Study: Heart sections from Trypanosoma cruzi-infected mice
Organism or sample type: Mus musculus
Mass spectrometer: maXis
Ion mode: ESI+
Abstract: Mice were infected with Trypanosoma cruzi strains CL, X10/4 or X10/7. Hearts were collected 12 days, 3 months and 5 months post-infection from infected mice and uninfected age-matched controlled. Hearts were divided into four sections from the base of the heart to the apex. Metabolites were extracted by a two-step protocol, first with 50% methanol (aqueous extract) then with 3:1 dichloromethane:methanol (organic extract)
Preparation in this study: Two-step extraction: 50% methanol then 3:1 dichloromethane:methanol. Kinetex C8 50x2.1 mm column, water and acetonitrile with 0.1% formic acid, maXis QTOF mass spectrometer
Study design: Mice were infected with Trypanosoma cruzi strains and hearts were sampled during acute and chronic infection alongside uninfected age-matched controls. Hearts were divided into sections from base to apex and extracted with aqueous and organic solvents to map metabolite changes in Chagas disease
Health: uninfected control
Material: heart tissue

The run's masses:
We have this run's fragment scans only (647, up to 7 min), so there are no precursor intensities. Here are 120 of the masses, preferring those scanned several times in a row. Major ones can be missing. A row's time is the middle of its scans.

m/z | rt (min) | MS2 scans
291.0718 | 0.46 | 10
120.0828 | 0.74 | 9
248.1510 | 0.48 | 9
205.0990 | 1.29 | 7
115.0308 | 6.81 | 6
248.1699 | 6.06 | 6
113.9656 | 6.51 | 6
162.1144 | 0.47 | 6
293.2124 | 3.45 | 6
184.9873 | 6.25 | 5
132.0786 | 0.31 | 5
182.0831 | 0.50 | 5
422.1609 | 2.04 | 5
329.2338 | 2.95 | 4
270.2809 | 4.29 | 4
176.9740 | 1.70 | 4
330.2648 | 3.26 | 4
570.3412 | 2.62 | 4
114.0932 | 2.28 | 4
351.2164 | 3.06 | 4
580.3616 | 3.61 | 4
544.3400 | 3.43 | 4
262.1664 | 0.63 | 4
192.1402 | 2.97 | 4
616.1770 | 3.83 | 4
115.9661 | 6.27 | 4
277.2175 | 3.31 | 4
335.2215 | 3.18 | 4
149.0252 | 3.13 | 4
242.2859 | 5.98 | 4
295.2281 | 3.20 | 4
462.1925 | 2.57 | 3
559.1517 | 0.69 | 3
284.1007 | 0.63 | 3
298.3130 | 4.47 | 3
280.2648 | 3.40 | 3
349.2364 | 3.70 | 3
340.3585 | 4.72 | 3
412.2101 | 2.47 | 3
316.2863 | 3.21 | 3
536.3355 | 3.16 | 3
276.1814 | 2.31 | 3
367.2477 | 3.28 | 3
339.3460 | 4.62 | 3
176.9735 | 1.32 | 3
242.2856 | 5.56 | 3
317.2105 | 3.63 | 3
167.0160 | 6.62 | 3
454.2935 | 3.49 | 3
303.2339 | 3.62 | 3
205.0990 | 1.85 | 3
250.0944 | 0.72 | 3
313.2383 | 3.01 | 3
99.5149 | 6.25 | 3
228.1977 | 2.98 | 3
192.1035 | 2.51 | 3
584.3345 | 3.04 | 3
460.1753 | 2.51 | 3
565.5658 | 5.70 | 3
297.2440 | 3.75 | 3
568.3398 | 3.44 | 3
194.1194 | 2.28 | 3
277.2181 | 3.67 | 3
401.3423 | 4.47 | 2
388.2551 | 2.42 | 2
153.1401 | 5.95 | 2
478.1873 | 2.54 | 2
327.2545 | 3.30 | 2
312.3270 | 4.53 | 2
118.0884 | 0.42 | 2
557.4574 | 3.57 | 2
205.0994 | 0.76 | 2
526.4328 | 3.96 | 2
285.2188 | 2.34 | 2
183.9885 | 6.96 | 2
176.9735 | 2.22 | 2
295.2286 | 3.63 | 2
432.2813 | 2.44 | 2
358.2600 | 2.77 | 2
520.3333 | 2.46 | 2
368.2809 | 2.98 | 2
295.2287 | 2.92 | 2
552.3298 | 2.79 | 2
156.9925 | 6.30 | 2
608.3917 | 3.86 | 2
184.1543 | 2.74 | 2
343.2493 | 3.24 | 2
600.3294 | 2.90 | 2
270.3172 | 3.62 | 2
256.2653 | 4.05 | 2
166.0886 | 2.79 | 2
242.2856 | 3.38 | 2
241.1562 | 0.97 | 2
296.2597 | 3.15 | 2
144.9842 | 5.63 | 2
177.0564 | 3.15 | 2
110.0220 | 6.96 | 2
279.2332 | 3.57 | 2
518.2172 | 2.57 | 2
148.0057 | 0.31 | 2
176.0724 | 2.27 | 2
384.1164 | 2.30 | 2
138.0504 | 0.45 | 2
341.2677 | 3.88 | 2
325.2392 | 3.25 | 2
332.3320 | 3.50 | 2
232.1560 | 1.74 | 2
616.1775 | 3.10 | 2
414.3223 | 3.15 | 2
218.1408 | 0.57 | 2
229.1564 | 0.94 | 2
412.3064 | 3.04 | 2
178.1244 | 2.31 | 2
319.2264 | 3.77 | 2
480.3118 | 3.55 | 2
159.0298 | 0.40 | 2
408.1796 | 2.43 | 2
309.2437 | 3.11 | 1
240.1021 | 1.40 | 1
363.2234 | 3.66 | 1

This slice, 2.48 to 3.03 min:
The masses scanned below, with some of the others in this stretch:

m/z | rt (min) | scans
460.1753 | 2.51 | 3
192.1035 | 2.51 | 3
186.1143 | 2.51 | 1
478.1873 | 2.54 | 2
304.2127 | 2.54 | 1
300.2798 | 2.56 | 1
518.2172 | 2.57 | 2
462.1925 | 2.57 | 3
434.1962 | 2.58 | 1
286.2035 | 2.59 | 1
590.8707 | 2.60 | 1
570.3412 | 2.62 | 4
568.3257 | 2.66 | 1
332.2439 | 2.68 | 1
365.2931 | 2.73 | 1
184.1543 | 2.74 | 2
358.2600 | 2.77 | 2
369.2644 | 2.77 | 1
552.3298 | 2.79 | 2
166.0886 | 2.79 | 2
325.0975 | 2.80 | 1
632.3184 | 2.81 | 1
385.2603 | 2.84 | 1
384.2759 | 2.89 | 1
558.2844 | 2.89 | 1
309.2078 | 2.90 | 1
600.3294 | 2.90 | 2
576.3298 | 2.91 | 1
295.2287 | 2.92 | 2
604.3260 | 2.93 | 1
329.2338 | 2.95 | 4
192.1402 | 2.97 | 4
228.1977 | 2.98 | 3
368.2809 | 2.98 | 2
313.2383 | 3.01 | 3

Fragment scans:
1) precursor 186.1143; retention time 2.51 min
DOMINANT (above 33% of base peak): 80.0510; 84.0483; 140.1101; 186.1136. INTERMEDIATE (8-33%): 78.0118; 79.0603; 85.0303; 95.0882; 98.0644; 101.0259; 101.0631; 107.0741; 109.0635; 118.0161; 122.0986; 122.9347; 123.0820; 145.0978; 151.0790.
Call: Ion formula C9H16NO3+; adduct and structure open. This scan alone may not settle the call.

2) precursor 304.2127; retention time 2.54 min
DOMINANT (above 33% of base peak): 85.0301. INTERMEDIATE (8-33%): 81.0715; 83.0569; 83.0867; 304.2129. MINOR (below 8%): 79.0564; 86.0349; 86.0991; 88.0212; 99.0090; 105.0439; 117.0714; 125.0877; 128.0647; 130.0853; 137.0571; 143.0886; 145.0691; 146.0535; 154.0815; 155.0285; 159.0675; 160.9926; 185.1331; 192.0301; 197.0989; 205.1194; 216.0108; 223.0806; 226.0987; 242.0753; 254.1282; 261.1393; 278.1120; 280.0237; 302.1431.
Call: Ion formula C15H30NO5+; adduct and structure open. This scan alone may not settle the call.
Peak assignments:
81.0715 C6H9+
83.0867 C6H11+
85.0301 C4H5O2+
99.0090 C4H3O3+
117.0714 C9H9+
130.0853 C6H12NO2+
185.1331 C14H17+
304.2129 precursor

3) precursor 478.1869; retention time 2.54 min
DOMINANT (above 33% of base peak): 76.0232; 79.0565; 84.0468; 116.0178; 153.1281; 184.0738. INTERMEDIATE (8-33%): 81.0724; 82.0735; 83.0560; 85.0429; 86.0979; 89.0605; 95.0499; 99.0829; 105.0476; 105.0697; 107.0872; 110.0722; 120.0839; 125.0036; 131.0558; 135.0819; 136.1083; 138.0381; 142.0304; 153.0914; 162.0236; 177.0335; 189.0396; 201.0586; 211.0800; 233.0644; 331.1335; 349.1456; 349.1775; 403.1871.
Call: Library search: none. Formula: undetermined. Mass differences fit C5H7NO3 to 349.1456. Low-mass fragments fit 107.0872 C8H11+, 89.0605 C4H9O2+, 86.0979 C5H12N+.

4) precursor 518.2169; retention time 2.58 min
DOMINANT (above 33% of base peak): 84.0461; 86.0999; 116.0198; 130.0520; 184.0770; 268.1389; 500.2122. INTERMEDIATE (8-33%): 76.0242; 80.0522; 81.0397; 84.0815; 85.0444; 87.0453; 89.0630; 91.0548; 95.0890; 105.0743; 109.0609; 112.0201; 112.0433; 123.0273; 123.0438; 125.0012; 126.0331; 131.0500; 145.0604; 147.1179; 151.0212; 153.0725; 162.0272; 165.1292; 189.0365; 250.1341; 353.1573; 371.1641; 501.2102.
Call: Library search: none. Formula: undetermined. Low-mass fragments fit 165.1292 C11H17O+, 91.0548 C7H7+, 87.0453 C4H7O2+, 84.0815 C5H10N+, 84.0461 C4H6NO+. Possible markers: 91.0548 (benzyl or tropylium), 84.0815 (lysine or pipecolate immonium), 84.0461 (glutamate or glutamine fragment).

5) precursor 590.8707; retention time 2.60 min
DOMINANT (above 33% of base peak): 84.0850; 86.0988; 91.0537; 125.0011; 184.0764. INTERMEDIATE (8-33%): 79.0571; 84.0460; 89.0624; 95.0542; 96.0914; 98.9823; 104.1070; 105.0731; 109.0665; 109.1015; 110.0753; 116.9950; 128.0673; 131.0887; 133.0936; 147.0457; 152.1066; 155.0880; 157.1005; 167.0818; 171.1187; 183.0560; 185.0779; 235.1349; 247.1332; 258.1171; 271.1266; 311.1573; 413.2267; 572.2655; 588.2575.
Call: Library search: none. Formula: undetermined. Low-mass fragments fit 109.1015 C8H13+, 109.0665 C7H9O+, 104.1070 C5H14NO+, 84.0460 C4H6NO+. Possible markers: 104.1070 (choline), 84.0460 (glutamate or glutamine fragment).

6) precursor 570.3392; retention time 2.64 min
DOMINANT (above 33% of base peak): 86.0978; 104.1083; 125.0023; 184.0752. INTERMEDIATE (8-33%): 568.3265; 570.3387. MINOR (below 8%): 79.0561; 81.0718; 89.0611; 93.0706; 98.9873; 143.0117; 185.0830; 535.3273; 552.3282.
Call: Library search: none. Candidate ion formulas, none certain: C26H53NO10P+, score 0.51. The first would be C26H52NO10P as [M+H]+. Assuming C26H53NO10P+: fragment formulas: 552.3282 C26H51NO9P+, 104.1083 C5H14NO+, 93.0706 C7H9+, 89.0611 C4H9O2+, 86.0978 C5H12N+.

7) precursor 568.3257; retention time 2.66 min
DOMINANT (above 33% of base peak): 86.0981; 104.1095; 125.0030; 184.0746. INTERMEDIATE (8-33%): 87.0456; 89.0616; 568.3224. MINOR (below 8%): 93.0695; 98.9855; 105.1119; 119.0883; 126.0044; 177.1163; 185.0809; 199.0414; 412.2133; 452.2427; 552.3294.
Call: Tentatively the lipid PC 18:1;O2 (C26H50NO10P, [M+H]+).
Peak assignments:
86.0981 C5H12N+
87.0456 C4H7O2+
98.9855 H4O4P+
452.2427 C20H39NO8P+
568.3224 precursor

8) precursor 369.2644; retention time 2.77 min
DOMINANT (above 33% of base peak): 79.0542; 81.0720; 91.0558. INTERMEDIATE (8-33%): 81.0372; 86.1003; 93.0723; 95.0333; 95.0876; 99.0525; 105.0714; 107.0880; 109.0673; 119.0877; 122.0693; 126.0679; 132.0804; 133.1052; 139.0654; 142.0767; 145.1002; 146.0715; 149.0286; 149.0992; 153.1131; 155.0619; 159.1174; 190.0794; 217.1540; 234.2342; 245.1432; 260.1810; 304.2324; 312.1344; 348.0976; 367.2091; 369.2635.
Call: Best ion formula, uncertain: C21H37O5+. Much of the strong signal is not assigned to this ion.

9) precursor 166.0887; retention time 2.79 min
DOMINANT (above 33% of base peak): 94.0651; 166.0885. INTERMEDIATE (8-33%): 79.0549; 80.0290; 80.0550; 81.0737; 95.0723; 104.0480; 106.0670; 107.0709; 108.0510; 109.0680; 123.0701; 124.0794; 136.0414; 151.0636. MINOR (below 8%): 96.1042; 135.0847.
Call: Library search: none. Formula: undetermined. Mass differences fit C2H2O to 124.0794, C2H4O2 to 106.0670. Low-mass fragments fit 79.0549 C6H7+.

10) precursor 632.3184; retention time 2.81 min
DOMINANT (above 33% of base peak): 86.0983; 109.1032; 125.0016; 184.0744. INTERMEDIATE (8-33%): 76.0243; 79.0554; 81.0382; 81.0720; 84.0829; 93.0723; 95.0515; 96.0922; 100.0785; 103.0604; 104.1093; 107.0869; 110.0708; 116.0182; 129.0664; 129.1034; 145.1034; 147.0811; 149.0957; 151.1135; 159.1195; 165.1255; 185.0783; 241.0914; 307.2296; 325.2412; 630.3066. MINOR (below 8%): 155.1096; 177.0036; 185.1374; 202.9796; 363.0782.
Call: Best ion formula, uncertain: C30H51NO11P+.

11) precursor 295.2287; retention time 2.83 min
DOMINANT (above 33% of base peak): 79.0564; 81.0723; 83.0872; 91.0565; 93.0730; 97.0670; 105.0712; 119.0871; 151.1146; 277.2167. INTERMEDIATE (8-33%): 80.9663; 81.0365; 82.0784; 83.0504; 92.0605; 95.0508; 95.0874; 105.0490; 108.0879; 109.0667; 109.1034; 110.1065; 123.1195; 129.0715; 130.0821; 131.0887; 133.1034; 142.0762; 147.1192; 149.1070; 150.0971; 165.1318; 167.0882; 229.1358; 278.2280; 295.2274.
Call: Ion formula C18H31O3+; adduct and structure open. This scan alone may not settle the call. Much of the strong signal is not assigned to this ion.

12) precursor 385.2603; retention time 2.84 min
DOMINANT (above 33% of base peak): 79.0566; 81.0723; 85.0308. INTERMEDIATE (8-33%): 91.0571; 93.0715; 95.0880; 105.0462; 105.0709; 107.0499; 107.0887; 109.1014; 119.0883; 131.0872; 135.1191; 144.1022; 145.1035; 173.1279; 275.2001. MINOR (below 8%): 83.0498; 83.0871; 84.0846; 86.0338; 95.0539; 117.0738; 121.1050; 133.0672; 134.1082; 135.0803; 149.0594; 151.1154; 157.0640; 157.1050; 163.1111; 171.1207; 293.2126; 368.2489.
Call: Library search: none. Formula: undetermined. Low-mass fragments fit 109.1014 C8H13+, 105.0709 C8H9+, 93.0715 C7H9+, 83.0871 C6H11+.

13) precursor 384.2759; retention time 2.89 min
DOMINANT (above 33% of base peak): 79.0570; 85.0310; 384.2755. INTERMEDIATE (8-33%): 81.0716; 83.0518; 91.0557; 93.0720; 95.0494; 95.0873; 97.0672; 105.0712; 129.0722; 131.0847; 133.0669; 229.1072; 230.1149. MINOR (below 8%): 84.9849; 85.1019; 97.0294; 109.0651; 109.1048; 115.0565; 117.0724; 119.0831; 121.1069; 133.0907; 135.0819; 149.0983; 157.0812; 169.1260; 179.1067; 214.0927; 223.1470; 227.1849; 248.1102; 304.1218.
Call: Best ion formula, uncertain: C21H38NO5+. Much of the strong signal is not assigned to this ion.

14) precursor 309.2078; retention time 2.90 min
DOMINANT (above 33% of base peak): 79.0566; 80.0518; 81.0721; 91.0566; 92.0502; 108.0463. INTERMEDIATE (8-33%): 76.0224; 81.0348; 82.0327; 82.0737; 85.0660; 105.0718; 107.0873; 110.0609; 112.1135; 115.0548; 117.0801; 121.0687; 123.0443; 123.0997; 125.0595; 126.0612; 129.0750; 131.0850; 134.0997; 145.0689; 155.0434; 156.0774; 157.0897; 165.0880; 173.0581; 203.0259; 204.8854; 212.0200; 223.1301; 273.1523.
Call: Best ion formula, uncertain: C18H29O4+. This scan alone may not settle the call. Much of the strong signal is not assigned to this ion.

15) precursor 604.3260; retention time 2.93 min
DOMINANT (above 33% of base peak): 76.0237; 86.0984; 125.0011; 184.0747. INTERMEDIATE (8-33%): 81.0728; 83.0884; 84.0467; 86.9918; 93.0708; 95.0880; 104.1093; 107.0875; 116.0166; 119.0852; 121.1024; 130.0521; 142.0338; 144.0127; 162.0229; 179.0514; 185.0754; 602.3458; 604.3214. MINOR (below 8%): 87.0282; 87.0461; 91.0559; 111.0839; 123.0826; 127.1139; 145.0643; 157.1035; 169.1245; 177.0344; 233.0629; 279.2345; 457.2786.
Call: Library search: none. Formula: undetermined. Low-mass fragments fit 121.1024 C9H13+, 93.0708 C7H9+.

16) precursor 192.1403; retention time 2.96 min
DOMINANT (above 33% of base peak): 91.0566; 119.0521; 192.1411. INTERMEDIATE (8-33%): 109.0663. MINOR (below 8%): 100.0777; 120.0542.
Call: Ion formula C12H18NO+; adduct and structure open. This scan alone may not settle the call. Much of the strong signal is not assigned to this ion.

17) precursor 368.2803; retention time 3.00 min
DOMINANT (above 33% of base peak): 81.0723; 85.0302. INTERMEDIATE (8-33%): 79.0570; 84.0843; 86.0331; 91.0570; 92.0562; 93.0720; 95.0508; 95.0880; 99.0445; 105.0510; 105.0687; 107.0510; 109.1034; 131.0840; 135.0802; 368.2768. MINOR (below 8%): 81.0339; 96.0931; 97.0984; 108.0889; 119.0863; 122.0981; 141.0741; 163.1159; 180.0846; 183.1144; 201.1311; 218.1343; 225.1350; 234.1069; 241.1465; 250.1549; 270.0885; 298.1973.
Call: Best ion formula, uncertain: C21H38NO4+. Much of the strong signal is not assigned to this ion.

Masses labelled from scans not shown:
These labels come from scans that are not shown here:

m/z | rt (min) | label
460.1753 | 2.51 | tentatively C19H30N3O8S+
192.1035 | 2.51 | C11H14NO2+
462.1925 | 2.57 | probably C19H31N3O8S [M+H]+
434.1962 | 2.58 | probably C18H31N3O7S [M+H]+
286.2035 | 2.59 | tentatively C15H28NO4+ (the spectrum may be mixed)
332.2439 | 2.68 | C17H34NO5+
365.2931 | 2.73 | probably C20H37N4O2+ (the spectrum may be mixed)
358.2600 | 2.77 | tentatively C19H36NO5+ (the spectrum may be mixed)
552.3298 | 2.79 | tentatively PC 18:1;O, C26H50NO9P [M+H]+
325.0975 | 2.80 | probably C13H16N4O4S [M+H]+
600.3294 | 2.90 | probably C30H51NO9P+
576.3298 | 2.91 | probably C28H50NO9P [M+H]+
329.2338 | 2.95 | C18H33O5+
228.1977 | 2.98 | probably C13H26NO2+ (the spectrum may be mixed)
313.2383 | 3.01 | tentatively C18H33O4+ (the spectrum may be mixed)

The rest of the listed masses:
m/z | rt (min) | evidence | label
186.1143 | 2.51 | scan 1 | probably C9H16NO3+
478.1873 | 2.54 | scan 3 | no label
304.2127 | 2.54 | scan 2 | probably C15H30NO5+
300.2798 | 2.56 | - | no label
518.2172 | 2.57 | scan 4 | no label
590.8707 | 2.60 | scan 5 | no label
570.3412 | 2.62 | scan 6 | no label
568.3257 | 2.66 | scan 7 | tentatively PC 18:1;O2, C26H50NO10P [M+H]+
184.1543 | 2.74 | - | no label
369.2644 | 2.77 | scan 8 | tentatively C21H37O5+ (the spectrum may be mixed)
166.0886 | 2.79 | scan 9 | no label
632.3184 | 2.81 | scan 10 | tentatively C30H51NO11P+
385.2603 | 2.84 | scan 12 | no label
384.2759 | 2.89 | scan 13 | tentatively C21H38NO5+ (the spectrum may be mixed)
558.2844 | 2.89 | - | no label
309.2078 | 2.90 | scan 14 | tentatively C18H29O4+ (the spectrum may be mixed)
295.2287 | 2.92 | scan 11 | probably C18H31O3+ (the spectrum may be mixed)
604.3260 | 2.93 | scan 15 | no label
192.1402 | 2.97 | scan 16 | probably C12H18NO+ (the spectrum may be mixed)
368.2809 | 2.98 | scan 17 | tentatively C21H38NO4+ (the spectrum may be mixed)